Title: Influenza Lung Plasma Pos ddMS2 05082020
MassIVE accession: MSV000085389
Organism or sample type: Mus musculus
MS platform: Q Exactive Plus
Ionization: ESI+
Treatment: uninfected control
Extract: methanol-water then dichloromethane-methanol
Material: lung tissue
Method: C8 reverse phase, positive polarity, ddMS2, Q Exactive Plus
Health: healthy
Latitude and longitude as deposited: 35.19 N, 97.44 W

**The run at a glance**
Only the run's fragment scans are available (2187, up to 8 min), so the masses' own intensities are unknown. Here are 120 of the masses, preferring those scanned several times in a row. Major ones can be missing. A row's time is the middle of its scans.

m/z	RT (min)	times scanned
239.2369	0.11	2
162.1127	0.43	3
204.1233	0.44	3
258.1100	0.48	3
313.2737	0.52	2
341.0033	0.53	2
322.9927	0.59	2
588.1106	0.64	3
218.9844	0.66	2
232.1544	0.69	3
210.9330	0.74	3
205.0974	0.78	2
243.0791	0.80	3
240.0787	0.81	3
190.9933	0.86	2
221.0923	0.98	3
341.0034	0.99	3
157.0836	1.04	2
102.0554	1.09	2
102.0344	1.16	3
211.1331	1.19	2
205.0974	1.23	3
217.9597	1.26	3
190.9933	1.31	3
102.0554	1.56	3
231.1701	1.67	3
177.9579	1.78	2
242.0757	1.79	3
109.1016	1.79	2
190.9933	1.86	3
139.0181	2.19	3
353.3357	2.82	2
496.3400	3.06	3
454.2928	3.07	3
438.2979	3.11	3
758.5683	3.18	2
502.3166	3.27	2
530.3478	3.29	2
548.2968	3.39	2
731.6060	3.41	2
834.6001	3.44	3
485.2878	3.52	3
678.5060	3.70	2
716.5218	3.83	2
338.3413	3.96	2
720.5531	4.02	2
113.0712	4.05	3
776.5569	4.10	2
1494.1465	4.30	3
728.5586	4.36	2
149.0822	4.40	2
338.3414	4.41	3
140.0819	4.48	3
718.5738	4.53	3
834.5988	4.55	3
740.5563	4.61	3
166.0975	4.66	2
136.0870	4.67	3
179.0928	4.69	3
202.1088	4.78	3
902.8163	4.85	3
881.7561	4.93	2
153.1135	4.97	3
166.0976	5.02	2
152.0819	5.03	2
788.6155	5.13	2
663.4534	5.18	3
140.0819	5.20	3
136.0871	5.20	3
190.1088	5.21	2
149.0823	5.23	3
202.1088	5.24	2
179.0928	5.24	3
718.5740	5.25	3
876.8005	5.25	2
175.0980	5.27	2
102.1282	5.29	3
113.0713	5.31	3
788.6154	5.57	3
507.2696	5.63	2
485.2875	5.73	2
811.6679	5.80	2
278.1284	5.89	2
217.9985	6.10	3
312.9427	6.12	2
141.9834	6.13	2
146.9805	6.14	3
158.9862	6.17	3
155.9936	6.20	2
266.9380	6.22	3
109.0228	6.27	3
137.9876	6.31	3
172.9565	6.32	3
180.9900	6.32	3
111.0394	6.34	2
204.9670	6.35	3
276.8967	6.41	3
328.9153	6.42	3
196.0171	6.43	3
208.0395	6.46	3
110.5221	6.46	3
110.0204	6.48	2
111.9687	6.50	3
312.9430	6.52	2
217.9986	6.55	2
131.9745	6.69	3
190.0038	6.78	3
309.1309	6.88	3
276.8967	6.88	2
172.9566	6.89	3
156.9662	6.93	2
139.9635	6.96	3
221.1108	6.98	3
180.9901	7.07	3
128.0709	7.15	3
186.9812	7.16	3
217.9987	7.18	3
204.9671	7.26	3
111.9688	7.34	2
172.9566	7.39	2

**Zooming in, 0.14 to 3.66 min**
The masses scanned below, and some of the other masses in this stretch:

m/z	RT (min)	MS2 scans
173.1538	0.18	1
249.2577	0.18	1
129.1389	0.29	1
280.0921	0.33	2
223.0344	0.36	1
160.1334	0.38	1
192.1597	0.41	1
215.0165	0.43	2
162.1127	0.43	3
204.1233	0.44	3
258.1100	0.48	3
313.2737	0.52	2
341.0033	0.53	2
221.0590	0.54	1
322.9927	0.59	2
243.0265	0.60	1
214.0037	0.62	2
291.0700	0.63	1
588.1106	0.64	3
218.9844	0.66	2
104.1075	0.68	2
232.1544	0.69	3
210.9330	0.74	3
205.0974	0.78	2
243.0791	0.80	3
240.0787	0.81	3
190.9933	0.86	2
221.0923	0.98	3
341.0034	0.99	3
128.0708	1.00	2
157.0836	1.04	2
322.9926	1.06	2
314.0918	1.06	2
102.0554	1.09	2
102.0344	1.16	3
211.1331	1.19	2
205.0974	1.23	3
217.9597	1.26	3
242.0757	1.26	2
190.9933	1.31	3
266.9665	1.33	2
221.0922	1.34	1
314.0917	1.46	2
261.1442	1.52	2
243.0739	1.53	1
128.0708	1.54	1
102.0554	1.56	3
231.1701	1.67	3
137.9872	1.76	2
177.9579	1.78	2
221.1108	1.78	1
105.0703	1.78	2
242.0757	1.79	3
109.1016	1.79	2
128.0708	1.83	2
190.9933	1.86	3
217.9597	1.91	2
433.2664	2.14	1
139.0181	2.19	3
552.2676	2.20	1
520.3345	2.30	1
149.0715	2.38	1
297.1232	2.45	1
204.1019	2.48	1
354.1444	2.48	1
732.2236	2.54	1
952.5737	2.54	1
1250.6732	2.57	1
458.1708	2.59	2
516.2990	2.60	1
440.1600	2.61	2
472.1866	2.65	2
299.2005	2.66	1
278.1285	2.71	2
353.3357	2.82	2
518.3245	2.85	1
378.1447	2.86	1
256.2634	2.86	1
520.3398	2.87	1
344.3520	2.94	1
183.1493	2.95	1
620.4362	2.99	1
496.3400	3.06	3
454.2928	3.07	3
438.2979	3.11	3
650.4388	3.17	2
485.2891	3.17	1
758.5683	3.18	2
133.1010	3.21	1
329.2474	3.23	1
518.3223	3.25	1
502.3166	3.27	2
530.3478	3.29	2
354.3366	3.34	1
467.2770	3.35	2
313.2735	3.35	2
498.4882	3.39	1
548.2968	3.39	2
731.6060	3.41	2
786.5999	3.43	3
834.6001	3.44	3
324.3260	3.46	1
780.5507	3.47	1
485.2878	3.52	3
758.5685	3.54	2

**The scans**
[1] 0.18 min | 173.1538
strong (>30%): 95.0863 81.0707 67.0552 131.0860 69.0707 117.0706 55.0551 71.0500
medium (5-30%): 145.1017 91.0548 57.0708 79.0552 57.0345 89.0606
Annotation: Composition C10H21O2+; not identified further. Estimated probability 1.00.
Peak formulas, by exact mass: m/z 55.0551 C4H7+; m/z 57.0345 C3H5O+; m/z 57.0708 C4H9+; m/z 67.0552 C5H7+; m/z 69.0707 C5H9+; m/z 71.0500 C4H7O+; m/z 79.0552 C6H7+; m/z 81.0707 C6H9+; m/z 95.0863 C7H11+

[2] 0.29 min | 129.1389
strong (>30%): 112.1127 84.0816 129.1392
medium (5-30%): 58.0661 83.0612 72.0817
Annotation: C7H17N2+; most likely C7H16N2 as [M+H]+. No structure assigned. Estimated probability 0.93. Class: Organonitrogen compounds.
Chance of each structure for C7H16N2 [M+H]+: 3-pyrrolidin-1-ylpropan-1-amine, NCCCN1CCCC1 (0.23); not listed (0.77)
Peak formulas, by exact mass: m/z 58.0661 C3H8N+ loss of C4H9N; m/z 72.0817 C4H10N+ loss of C3H7N; m/z 84.0816 C5H10N+ loss of C2H7N; m/z 112.1127 C7H14N+ loss of NH3; m/z 129.1392 C7H17N2+ precursor

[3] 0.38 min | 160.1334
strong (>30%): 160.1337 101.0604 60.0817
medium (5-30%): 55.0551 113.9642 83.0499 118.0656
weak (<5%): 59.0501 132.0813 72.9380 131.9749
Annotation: Composition C8H18NO2+; not identified further. Estimated probability 1.00.
Peak formulas, by exact mass: m/z 55.0551 C4H7+; m/z 59.0501 C3H7O+; m/z 60.0817 C3H10N+; m/z 83.0499 C5H7O+; m/z 101.0604 C5H9O2+ loss of C3H9N; m/z 160.1337 C8H18NO2+ precursor

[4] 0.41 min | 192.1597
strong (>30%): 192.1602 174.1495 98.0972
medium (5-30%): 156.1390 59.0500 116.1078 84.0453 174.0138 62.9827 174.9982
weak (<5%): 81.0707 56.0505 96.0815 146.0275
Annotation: Formula C9H21NO3, ion [M+H]+. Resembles Triisopropanolamine (CC(O)CN(CC(C)O)CC(C)O) but not peak for peak; possibly an isomer.
Peak formulas, by exact mass: m/z 59.0500 C3H7O+; m/z 81.0707 C6H9+; m/z 96.0815 C6H10N+; m/z 98.0972 C6H12N+; m/z 116.1078 C6H14NO+ loss of C3H8O2; m/z 156.1390 C9H18NO+ loss of 2 H2O; m/z 174.1495 C9H20NO2+ loss of H2O; m/z 192.1602 C9H22NO3+ precursor

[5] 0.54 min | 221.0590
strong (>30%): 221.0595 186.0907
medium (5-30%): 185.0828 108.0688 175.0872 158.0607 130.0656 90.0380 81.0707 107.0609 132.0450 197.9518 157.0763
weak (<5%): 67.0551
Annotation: Tentative composition C10H10ClN4+. Estimated probability 0.69.
Peak formulas, by exact mass: m/z 67.0551 C5H7+; m/z 81.0707 C6H9+; m/z 107.0609 C6H7N2+; m/z 108.0688 C6H8N2+•; m/z 130.0656 C9H8N+ loss of CH2ClN3; m/z 157.0763 C10H9N2+ loss of HClN2; m/z 185.0828 C10H9N4+ loss of HCl; m/z 186.0907 C10H10N4+•; m/z 221.0595 C10H10ClN4+ precursor

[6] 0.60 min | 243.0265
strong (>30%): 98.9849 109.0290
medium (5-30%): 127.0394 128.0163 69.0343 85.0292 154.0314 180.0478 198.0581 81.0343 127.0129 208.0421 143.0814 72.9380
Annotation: Composition C6H12O8P+; not identified further. Estimated probability 1.00. Class: Organooxygen compounds.
Peak formulas, by exact mass: m/z 69.0343 C4H5O+; m/z 81.0343 C5H5O+; m/z 85.0292 C4H5O2+; m/z 98.9849 H4O4P+; m/z 109.0290 C6H5O2+; m/z 127.0394 C6H7O3+

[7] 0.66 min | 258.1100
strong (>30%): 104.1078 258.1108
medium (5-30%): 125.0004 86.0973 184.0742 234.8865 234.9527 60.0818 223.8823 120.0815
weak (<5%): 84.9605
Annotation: [M]+, C8H21NO6P, C[N+](C)(C)CCOP(=O)(O)OCC(O)CO, Glycero-3-phosphocholine [level 2] Regioisomers cannot be ruled out by MS2. Class: Lipids and lipid-like molecules / Glycerophospholipids.
Peak formulas, by exact mass: m/z 60.0818 C3H10N+; m/z 86.0973 C5H12N+; m/z 104.1078 C5H14NO+; m/z 125.0004 C2H6O4P+; m/z 184.0742 C5H15NO4P+ loss of C3H6O2; m/z 258.1108 C8H21NO6P+ precursor

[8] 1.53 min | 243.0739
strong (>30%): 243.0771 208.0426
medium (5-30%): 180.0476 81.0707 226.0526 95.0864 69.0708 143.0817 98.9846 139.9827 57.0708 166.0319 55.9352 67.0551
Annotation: Fragments with one fitting formula: 143.0817 C6H11N2O2+, 95.0864 C7H11+, 81.0707 C6H9+, 69.0708 C5H9+, 67.0551 C5H7+, 57.0708 C4H9+.

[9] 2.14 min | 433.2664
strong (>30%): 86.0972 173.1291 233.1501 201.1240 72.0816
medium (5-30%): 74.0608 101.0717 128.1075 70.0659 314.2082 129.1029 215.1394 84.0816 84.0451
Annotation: C19H37N4O7+; most likely C19H36N4O7 as [M+H]+. No structure assigned. Estimated probability 0.97.
Chance of each structure for C19H36N4O7 [M+H]+: CC(C)CC(NC(=O)C(NC(=O)C(N)C(C)O)C(C)C)C(=O)NC(C(=O)O)C(C)O (in silico) (0.08); CCC(C)C(NC(=O)C(NC(=O)C(N)C(C)O)C(C)C)C(=O)NC(C(=O)O)C(C)O (in silico) (0.03); not listed (0.89)
Peak formulas, by exact mass: m/z 70.0659 C4H8N+; m/z 72.0816 C4H10N+; m/z 74.0608 C3H8NO+; m/z 84.0451 C4H6NO+; m/z 84.0816 C5H10N+; m/z 86.0972 C5H12N+; m/z 101.0717 C4H9N2O+; m/z 128.1075 C7H14NO+; m/z 129.1029 C6H13N2O+; m/z 173.1291 C8H17N2O2+; m/z 201.1240 C9H17N2O3+; m/z 215.1394 C10H19N2O3+; m/z 233.1501 C10H21N2O4+; m/z 314.2082 C15H28N3O4+

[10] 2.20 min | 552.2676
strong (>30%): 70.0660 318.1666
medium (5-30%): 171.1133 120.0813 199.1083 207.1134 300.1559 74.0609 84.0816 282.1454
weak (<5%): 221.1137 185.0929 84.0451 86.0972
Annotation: C25H38N5O9+; most likely C25H37N5O9 as [M+H]+. No structure assigned. Estimated probability 0.96. Class: Polypeptides.
Chance of each structure for C25H37N5O9 [M+H]+: CC(O)C(NC(=O)C(NC(=O)C1CCCN1C(=O)C(Cc1ccccc1)NC(=O)C(N)CO)C(C)O)C(=O)O (in silico) (0.19); not listed (0.81)
Peak formulas, by exact mass: m/z 70.0660 C4H8N+; m/z 74.0609 C3H8NO+; m/z 84.0451 C4H6NO+; m/z 84.0816 C5H10N+; m/z 86.0972 C5H12N+; m/z 120.0813 C8H10N+; m/z 171.1133 C8H15N2O2+; m/z 185.0929 C8H13N2O3+; m/z 199.1083 C9H15N2O3+; m/z 207.1134 C11H15N2O2+; m/z 221.1137 C8H17N2O5+; m/z 282.1454 C13H20N3O4+; m/z 318.1666 C13H24N3O6+

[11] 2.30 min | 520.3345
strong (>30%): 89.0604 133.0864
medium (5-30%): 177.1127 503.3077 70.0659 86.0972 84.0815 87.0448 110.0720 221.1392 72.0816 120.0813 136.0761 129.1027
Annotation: Composition C22H50NO12+; not identified further. Estimated probability 0.98. Class: Organooxygen compounds.
Peak formulas, by exact mass: m/z 87.0448 C4H7O2+; m/z 89.0604 C4H9O2+; m/z 133.0864 C6H13O3+; m/z 177.1127 C8H17O4+; m/z 221.1392 C10H21O5+; m/z 503.3077 C22H47O12+ loss of NH3

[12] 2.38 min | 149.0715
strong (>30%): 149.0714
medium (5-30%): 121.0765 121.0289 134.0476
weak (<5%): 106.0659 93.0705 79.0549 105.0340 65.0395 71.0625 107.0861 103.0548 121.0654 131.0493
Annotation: C8H9N2O+; most likely C8H8N2O as [M+H]+. No structure assigned. Estimated probability 0.77.
Chance of each structure for C8H8N2O [M+H]+: 5-methyl-1,3-dihydrobenzimidazol-2-one, Cc1ccc2[nH]c(=O)[nH]c2c1 (0.21); 4-methyl-1,3-dihydrobenzimidazol-2-one, Cc1cccc2[nH]c(=O)[nH]c12 (0.07); not listed (0.72)
Peak formulas, by exact mass: m/z 65.0395 C5H5+ loss of C3H4N2O; m/z 79.0549 C6H7+ loss of C2H2N2O; m/z 93.0705 C7H9+ loss of CN2O; m/z 105.0340 C7H5O+ loss of CH4N2; m/z 106.0659 C7H8N+ loss of HNCO; m/z 121.0765 C7H9N2+ loss of CO; m/z 134.0476 C7H6N2O+•; m/z 149.0714 C8H9N2O+ precursor

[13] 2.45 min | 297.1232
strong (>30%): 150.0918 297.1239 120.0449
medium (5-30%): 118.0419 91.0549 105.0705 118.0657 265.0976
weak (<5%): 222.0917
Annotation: Tentative composition C17H17N2O3+. Estimated probability 0.87.
Peak formulas, by exact mass: m/z 91.0549 C7H7+; m/z 105.0705 C8H9+; m/z 118.0419 C8H6O+•; m/z 118.0657 C8H8N+; m/z 120.0449 C7H6NO+; m/z 150.0918 C9H12NO+; m/z 297.1239 C17H17N2O3+ precursor

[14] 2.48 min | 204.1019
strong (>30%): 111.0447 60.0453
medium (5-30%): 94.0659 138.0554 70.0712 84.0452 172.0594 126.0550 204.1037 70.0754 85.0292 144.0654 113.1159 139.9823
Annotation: Tentatively [5-(anilinomethyl)furan-2-yl]methanol, OCc1ccc(CNc2ccccc2)o1 (C12H13NO2, [M+H]+). Estimated probability 0.51.
Chance of each structure for C12H13NO2 [M+H]+: [5-(anilinomethyl)furan-2-yl]methanol, OCc1ccc(CNc2ccccc2)o1 (0.51); 3-[(phenylamino)methylidene]pentane-2,4-dione, CC(=O)C(=CNc1ccccc1)C(C)=O (0.04); not listed (0.45)
Peak formulas, by exact mass: m/z 60.0453 C2H6NO+; m/z 84.0452 C4H6NO+; m/z 85.0292 C4H5O2+; m/z 94.0659 C6H8N+; m/z 111.0447 C6H7O2+ loss of C6H7N; m/z 126.0550 C6H8NO2+ loss of C6H6; m/z 138.0554 C7H8NO2+ loss of C5H6; m/z 204.1037 C12H14NO2+ precursor

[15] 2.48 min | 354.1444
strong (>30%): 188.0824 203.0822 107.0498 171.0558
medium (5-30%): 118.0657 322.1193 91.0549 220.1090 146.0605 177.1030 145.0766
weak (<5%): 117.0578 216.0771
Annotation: C19H20N3O4+; most likely C19H19N3O4 as [M+H]+. No structure assigned. Estimated probability 0.91.
Peak formulas, by exact mass: m/z 91.0549 C7H7+; m/z 107.0498 C7H7O+; m/z 118.0657 C8H8N+; m/z 145.0766 C9H9N2+; m/z 146.0605 C9H8NO+; m/z 171.0558 C10H7N2O+; m/z 177.1030 C10H13N2O+; m/z 188.0824 C10H10N3O+; m/z 203.0822 C11H11N2O2+; m/z 216.0771 C11H10N3O2+; m/z 220.1090 C11H14N3O2+; m/z 322.1193 C18H16N3O3+ loss of CH4O

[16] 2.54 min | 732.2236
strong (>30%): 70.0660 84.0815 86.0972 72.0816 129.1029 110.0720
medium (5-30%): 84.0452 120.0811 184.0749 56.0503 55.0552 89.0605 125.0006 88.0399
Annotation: Fragments with one fitting formula: 129.1029 C6H13N2O+, 120.0811 C8H10N+, 110.0720 C5H8N3+, 89.0605 C4H9O2+, 88.0399 C3H6NO2+, 86.0972 C5H12N+, 84.0815 C5H10N+, 84.0452 C4H6NO+, 72.0816 C4H10N+, 70.0660 C4H8N+, 56.0503 C3H6N+, 55.0552 C4H7+. Ranked ion formulas (unconfirmed): C33H38N3O16+ 0.22.

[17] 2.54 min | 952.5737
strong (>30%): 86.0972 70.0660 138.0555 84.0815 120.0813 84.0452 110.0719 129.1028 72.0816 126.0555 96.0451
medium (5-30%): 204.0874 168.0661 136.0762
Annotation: Fragments with one fitting formula: 129.1028 C6H13N2O+, 126.0555 C6H8NO2+, 120.0813 C8H10N+, 110.0719 C5H8N3+, 96.0451 C5H6NO+, 86.0972 C5H12N+, 84.0815 C5H10N+, 84.0452 C4H6NO+, 72.0816 C4H10N+, 70.0660 C4H8N+.

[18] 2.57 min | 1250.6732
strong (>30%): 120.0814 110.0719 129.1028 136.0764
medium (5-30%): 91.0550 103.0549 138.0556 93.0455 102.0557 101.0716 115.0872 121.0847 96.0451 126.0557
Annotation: Fragments with one fitting formula: 138.0556 C7H8NO2+, 136.0764 C8H10NO+, 129.1028 C6H13N2O+, 126.0557 C6H8NO2+, 120.0814 C8H10N+, 115.0872 C5H11N2O+, 110.0719 C5H8N3+, 103.0549 C8H7+, 102.0557 C4H8NO2+, 101.0716 C4H9N2O+, 96.0451 C5H6NO+, 93.0455 C5H5N2+, 91.0550 C7H7+.

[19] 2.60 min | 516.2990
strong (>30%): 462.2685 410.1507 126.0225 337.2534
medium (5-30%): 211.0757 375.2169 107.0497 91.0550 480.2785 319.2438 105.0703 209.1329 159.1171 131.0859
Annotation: [M+H]+ of C26H45NO7S: Taurocholic acid, CC(CCC(=O)NCCS(=O)(=O)O)C1CCC2C3C(O)CC4CC(O)CCC4(C)C3CC(O)C12C, or an isomer much like it. Estimated probability 0.93.
Chance of each structure for C26H45NO7S [M+H]+: Taurocholic acid, CC(CCC(=O)NCCS(=O)(=O)O)C1CCC2C3C(O)CC4CC(O)CCC4(C)C3CC(O)C12C (0.48); CC(CCC(=O)NCCS(=O)(=O)O)C1CCC2C3(O)CCC4CC(O)CCC4(C)C3CC(O)C12C (0.15); taurohyocholic acid, CC(CCC(=O)NCCS(=O)(=O)O)C1CCC2C3C(O)C(O)C4CC(O)CCC4(C)C3CCC12C (0.07); CC(CCC(=O)NCCS(=O)(=O)O)C1CCC2C3C(O)CC4CC(O)CCC4(C)C3(O)CCC12C (0.03); not listed (0.27)
Peak formulas, by exact mass: m/z 91.0550 C7H7+; m/z 105.0703 C8H9+; m/z 107.0497 C7H7O+; m/z 126.0225 C2H8NO3S+; m/z 131.0859 C10H11+; m/z 159.1171 C12H15+; m/z 209.1329 C16H17+; m/z 211.0757 C14H11O2+; m/z 319.2438 C24H31+; m/z 337.2534 C24H33O+; m/z 462.2685 C26H40NO4S+ loss of 3 H2O

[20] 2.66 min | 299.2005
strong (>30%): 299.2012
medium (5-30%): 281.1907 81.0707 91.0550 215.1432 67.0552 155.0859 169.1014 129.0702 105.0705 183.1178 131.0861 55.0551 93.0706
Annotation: Composition C20H27O2+; not identified further. Estimated probability 1.00.
Peak formulas, by exact mass: m/z 55.0551 C4H7+; m/z 67.0552 C5H7+; m/z 81.0707 C6H9+; m/z 91.0550 C7H7+; m/z 93.0706 C7H9+; m/z 105.0705 C8H9+; m/z 129.0702 C10H9+; m/z 131.0861 C10H11+; m/z 155.0859 C12H11+; m/z 169.1014 C13H13+; m/z 183.1178 C14H15+; m/z 281.1907 C20H25O+ loss of H2O; m/z 299.2012 C20H27O2+ precursor

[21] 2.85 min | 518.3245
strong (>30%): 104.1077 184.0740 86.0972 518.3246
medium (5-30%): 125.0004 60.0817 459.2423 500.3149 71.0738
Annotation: C26H49NO7P+; most likely C26H48NO7P as [M+H]+. No structure assigned. Estimated probability 0.88. Class: Glycerophospholipids.
Peak formulas, by exact mass: m/z 60.0817 C3H10N+; m/z 86.0972 C5H12N+; m/z 104.1077 C5H14NO+; m/z 125.0004 C2H6O4P+; m/z 184.0740 C5H15NO4P+; m/z 500.3149 C26H47NO6P+ loss of H2O; m/z 518.3246 C26H49NO7P+ precursor

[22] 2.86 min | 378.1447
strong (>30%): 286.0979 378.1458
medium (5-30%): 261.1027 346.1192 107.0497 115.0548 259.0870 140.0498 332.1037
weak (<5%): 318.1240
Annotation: Tentative composition C21H20N3O4+.

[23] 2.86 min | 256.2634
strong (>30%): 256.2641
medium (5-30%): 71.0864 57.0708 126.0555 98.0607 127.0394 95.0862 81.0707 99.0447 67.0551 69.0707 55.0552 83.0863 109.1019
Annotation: C16H34NO+; most likely C16H33NO as [M+H]+. No structure assigned. Estimated probability 0.82.
Chance of each structure for C16H33NO [M+H]+: 2-aminohexadec-3-en-1-ol, CCCCCCCCCCCCC=CC(N)CO (0.09); 1-aminohexadec-1-en-2-ol, CCCCCCCCCCCCCCC(O)=CN (0.07); not listed (0.84)
Peak formulas, by exact mass: m/z 55.0552 C4H7+; m/z 57.0708 C4H9+; m/z 67.0551 C5H7+; m/z 69.0707 C5H9+; m/z 71.0864 C5H11+; m/z 81.0707 C6H9+; m/z 83.0863 C6H11+; m/z 95.0862 C7H11+; m/z 109.1019 C8H13+; m/z 256.2641 C16H34NO+ precursor

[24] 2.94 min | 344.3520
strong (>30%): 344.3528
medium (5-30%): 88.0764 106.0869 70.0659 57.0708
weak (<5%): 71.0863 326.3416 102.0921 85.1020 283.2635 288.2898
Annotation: Composition C21H46NO2+; not identified further. Estimated probability 1.00.
Peak formulas, by exact mass: m/z 57.0708 C4H9+; m/z 71.0863 C5H11+; m/z 85.1020 C6H13+; m/z 344.3528 C21H46NO2+ precursor

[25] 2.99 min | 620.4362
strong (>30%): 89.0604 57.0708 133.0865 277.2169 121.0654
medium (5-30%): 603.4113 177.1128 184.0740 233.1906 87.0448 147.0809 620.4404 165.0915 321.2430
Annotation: Composition C32H62NO10+; not identified further. Estimated probability 1.00.
Peak formulas, by exact mass: m/z 57.0708 C4H9+; m/z 87.0448 C4H7O2+; m/z 89.0604 C4H9O2+; m/z 121.0654 C8H9O+; m/z 133.0865 C6H13O3+; m/z 147.0809 C10H11O+; m/z 165.0915 C10H13O2+; m/z 177.1128 C8H17O4+; m/z 233.1906 C16H25O+; m/z 277.2169 C18H29O2+; m/z 620.4404 C32H62NO10+ precursor

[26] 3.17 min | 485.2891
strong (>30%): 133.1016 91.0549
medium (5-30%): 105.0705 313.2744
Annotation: Level 3: C29H40O6 | [M+H]+ | CCCC1OC(c2ccc(CCC)cc2)OC2C(C(O)CO)OC(c3ccc(CCC)cc3)OC12 or isomer.
Peak formulas, by exact mass: m/z 91.0549 C7H7+; m/z 105.0705 C8H9+; m/z 133.1016 C10H13+

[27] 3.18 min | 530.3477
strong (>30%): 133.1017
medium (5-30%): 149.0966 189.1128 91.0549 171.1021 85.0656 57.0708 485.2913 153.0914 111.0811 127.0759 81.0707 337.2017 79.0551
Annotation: C31H48NO6+; most likely C31H44O6 as [M+NH4]+. No structure assigned. Estimated probability 0.90. Class: Benzene and substituted derivatives.
Peak formulas, by exact mass: m/z 57.0708 C4H9+; m/z 79.0551 C6H7+; m/z 81.0707 C6H9+; m/z 85.0656 C5H9O+; m/z 91.0549 C7H7+; m/z 111.0811 C7H11O+; m/z 127.0759 C7H11O2+; m/z 133.1017 C10H13+; m/z 149.0966 C10H13O+; m/z 153.0914 C9H13O2+; m/z 171.1021 C9H15O3+; m/z 189.1128 C9H17O4+; m/z 337.2017 C19H29O5+; m/z 485.2913 C29H41O6+ loss of C2H7N

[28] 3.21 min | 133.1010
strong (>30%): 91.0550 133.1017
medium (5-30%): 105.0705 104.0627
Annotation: Composition C10H13+; not identified further. Possibly formed in the source. Estimated probability 0.99.
Peak formulas, by exact mass: m/z 91.0550 C7H7+ loss of C3H6; m/z 104.0627 C8H8+•; m/z 105.0705 C8H9+ loss of C2H4; m/z 133.1017 C10H13+ precursor

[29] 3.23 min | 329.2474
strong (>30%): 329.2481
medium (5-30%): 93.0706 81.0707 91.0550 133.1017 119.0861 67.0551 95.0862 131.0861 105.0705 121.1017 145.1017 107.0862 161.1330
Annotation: Composition C22H33O2+; not identified further. Estimated probability 1.00.
Peak formulas, by exact mass: m/z 67.0551 C5H7+; m/z 81.0707 C6H9+; m/z 91.0550 C7H7+; m/z 93.0706 C7H9+; m/z 95.0862 C7H11+; m/z 105.0705 C8H9+; m/z 107.0862 C8H11+; m/z 119.0861 C9H11+; m/z 121.1017 C9H13+; m/z 131.0861 C10H11+; m/z 133.1017 C10H13+; m/z 145.1017 C11H13+; m/z 161.1330 C12H17+; m/z 329.2481 C22H33O2+ precursor

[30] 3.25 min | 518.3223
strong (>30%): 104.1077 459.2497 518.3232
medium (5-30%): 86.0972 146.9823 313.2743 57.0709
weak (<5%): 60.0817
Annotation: Lipid LPC 16:0 (C24H50NO7P, [M+Na]+), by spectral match. Compound class: lysophosphatidylcholine.
Peak formulas, by exact mass: m/z 57.0709 C4H9+; m/z 60.0817 C3H10N+; m/z 86.0972 C5H12N+; m/z 104.1077 C5H14NO+; m/z 146.9823 C2H5NaO4P+; m/z 459.2497 C21H41NaO7P+ loss of C3H9N; m/z 518.3232 C24H50NNaO7P+ precursor

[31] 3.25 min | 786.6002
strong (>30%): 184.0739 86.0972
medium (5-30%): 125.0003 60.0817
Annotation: phosphatidylcholine; PC 36:2; C44H84NO8P; [M+H]+.
Peak formulas, by exact mass: m/z 60.0817 C3H10N+; m/z 86.0972 C5H12N+; m/z 125.0003 C2H6O4P+; m/z 184.0739 C5H15NO4P+

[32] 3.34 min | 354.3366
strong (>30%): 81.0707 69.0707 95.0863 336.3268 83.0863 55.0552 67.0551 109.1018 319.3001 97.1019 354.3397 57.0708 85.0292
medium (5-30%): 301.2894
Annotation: Composition C22H44NO2+; not identified further. Estimated probability 1.00.
Peak formulas, by exact mass: m/z 55.0552 C4H7+; m/z 57.0708 C4H9+; m/z 67.0551 C5H7+; m/z 69.0707 C5H9+; m/z 81.0707 C6H9+; m/z 83.0863 C6H11+; m/z 85.0292 C4H5O2+; m/z 95.0863 C7H11+; m/z 97.1019 C7H13+; m/z 109.1018 C8H13+; m/z 336.3268 C22H42NO+ loss of H2O; m/z 354.3397 C22H44NO2+ precursor

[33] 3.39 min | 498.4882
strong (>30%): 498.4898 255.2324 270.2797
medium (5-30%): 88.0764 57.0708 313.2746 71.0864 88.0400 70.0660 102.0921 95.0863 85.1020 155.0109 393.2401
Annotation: Level 4: C31H64NO3+.
Peak formulas, by exact mass: m/z 57.0708 C4H9+; m/z 70.0660 C4H8N+; m/z 71.0864 C5H11+; m/z 85.1020 C6H13+; m/z 88.0400 C3H6NO2+; m/z 88.0764 C4H10NO+; m/z 95.0863 C7H11+; m/z 102.0921 C5H12NO+; m/z 255.2324 C16H31O2+; m/z 270.2797 C17H36NO+; m/z 313.2746 C19H37O3+; m/z 498.4898 C31H64NO3+ precursor

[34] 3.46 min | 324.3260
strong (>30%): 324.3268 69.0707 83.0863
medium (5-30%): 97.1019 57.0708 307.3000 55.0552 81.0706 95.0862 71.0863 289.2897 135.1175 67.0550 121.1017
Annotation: Composition C21H42NO+; not identified further. Estimated probability 1.00. Class: Fatty Acyls.
Peak formulas, by exact mass: m/z 55.0552 C4H7+; m/z 57.0708 C4H9+; m/z 67.0550 C5H7+; m/z 69.0707 C5H9+; m/z 71.0863 C5H11+; m/z 81.0706 C6H9+; m/z 83.0863 C6H11+; m/z 95.0862 C7H11+; m/z 97.1019 C7H13+; m/z 121.1017 C9H13+; m/z 135.1175 C10H15+; m/z 289.2897 C21H37+ loss of H2O + NH3; m/z 324.3268 C21H42NO+ precursor

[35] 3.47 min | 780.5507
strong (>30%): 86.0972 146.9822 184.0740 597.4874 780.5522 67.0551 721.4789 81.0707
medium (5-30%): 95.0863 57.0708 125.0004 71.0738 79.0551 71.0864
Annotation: C42H80NNaO8P+; most likely C42H80NO8P as [M+Na]+. No structure assigned. Estimated probability 0.93. Class: Glycerophospholipids.
Peak formulas, by exact mass: m/z 57.0708 C4H9+; m/z 67.0551 C5H7+; m/z 71.0864 C5H11+; m/z 79.0551 C6H7+; m/z 81.0707 C6H9+; m/z 86.0972 C5H12N+; m/z 95.0863 C7H11+; m/z 146.9822 C2H5NaO4P+; m/z 780.5522 C42H80NNaO8P+ precursor

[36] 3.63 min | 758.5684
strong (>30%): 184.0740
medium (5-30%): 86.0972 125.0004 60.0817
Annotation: Comes out with scan 35, and the two masses fit one molecule, C42H80NO8P, as [M+Na]+ there and [M+H]+ here. Level 3: PC 34:2 | C42H80NO8P | [M+H]+.
Peak formulas, by exact mass: m/z 60.0817 C3H10N+; m/z 86.0972 C5H12N+; m/z 125.0004 C2H6O4P+; m/z 184.0740 C5H15NO4P+

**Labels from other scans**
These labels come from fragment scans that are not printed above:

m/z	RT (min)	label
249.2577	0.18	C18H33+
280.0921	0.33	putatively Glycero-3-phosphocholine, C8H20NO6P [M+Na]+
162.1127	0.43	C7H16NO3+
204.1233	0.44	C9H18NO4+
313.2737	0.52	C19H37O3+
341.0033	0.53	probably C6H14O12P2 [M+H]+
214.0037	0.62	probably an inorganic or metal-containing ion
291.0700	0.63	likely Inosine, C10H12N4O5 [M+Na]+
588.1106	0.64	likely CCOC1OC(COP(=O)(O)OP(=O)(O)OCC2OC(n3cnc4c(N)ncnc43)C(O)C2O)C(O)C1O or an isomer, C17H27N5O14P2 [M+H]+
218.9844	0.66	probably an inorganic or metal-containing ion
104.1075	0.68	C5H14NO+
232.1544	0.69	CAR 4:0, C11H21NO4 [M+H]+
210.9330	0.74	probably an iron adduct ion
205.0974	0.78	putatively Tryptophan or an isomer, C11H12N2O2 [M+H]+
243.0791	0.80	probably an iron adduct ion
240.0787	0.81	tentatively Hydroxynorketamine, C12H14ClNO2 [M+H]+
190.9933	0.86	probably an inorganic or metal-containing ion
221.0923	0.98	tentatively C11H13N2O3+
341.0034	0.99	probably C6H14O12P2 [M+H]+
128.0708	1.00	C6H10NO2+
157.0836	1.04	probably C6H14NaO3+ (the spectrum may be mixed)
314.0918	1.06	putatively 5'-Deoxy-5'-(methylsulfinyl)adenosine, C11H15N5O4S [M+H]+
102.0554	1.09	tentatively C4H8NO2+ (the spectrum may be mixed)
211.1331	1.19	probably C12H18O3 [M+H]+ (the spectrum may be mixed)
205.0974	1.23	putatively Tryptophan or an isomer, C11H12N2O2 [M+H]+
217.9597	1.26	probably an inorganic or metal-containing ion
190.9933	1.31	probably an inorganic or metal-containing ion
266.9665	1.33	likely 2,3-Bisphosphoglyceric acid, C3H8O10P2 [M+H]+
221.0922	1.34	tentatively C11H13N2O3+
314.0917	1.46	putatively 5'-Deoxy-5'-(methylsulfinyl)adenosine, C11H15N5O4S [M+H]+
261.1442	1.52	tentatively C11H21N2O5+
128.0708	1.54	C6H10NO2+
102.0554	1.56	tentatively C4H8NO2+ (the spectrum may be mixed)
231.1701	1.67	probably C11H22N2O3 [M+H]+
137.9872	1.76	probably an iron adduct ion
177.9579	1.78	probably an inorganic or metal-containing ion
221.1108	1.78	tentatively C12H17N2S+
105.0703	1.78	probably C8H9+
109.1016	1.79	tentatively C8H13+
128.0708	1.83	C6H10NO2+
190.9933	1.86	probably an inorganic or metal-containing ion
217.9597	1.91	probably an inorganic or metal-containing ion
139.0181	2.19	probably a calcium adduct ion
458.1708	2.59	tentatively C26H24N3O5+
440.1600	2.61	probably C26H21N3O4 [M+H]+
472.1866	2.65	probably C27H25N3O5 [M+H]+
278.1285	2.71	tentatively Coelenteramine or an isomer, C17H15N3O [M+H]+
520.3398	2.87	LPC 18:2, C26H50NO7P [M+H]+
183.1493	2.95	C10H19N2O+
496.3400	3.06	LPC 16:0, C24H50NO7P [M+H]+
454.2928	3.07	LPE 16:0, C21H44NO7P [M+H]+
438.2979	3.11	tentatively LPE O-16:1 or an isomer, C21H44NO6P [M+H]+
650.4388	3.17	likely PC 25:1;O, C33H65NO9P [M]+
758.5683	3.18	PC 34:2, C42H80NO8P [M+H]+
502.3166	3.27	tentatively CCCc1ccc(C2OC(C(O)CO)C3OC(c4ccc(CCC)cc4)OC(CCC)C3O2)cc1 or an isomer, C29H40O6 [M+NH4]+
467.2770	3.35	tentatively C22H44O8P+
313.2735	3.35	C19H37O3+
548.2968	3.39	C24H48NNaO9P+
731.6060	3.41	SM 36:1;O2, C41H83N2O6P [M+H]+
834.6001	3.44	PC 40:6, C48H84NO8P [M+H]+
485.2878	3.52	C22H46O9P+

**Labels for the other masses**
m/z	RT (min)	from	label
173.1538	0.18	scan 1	C10H21O2+
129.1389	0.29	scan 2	probably C7H16N2 [M+H]+
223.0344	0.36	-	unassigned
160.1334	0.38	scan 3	C8H18NO2+
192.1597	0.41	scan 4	tentatively Triisopropanolamine or an isomer, C9H21NO3 [M+H]+, usually a lab contaminant
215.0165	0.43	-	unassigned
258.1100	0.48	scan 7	putatively Glycero-3-phosphocholine, C8H21NO6P [M]+
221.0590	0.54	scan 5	tentatively C10H10ClN4+
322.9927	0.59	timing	probably [M+H-H2O]+ of the molecule that gives 341.0033 (C6H14O12P2)
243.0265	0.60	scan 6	C6H12O8P+
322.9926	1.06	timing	probably [M+H-H2O]+ of the molecule that gives 341.0034 (C6H14O12P2)
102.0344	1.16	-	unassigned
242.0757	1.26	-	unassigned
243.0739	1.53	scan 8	unassigned
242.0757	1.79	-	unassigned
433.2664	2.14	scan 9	probably C19H36N4O7 [M+H]+
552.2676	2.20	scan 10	probably C25H37N5O9 [M+H]+
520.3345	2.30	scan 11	C22H50NO12+
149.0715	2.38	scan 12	probably C8H8N2O [M+H]+
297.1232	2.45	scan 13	tentatively C17H17N2O3+
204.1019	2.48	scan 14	tentatively [5-(anilinomethyl)furan-2-yl]methanol, C12H13NO2 [M+H]+
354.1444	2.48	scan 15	probably C19H19N3O4 [M+H]+
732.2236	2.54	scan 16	unassigned
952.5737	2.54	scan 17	unassigned
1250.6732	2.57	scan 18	unassigned
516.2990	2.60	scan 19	Taurocholic acid or an isomer, C26H45NO7S [M+H]+
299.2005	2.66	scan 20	C20H27O2+
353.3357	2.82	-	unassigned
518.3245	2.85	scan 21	probably C26H48NO7P [M+H]+
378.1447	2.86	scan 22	tentatively C21H20N3O4+
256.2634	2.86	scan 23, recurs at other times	probably C16H33NO [M+H]+ (perhaps background, or a peak's tail)
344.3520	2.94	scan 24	C21H46NO2+
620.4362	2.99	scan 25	C32H62NO10+, in a PEG-type series, so probably a contaminant
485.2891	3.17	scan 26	tentatively CCCc1ccc(C2OC(C(O)CO)C3OC(c4ccc(CCC)cc4)OC(CCC)C3O2)cc1 or an isomer, C29H40O6 [M+H]+
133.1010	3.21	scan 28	C10H13+
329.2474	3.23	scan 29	C22H33O2+
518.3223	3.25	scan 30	putatively LPC 16:0, C24H50NO7P [M+Na]+
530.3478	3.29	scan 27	probably C31H44O6 [M+NH4]+
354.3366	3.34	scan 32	C22H44NO2+
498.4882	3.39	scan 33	C31H64NO3+
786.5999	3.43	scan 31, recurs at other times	PC 36:2, C44H84NO8P [M+H]+ (perhaps background, or a peak's tail)
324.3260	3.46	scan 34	C21H42NO+
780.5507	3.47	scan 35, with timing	probably [M+Na]+ of the molecule that gives 758.5685 (PC 34:2)
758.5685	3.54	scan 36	PC 34:2, C42H80NO8P [M+H]+

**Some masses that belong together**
- At 0.53 min, 2 masses probably come from one molecule, C6H14O12P2: 341.0033 [M+H]+ and 322.9927 [M+H-H2O]+.
- At 0.99 min, 2 masses probably come from one molecule, C6H14O12P2: 341.0034 [M+H]+ and 322.9926 [M+H-H2O]+.
- At 3.54 min, 2 masses probably come from one molecule, PC 34:2 (C42H80NO8P): 758.5685 [M+H]+ and 780.5507 [M+Na]+.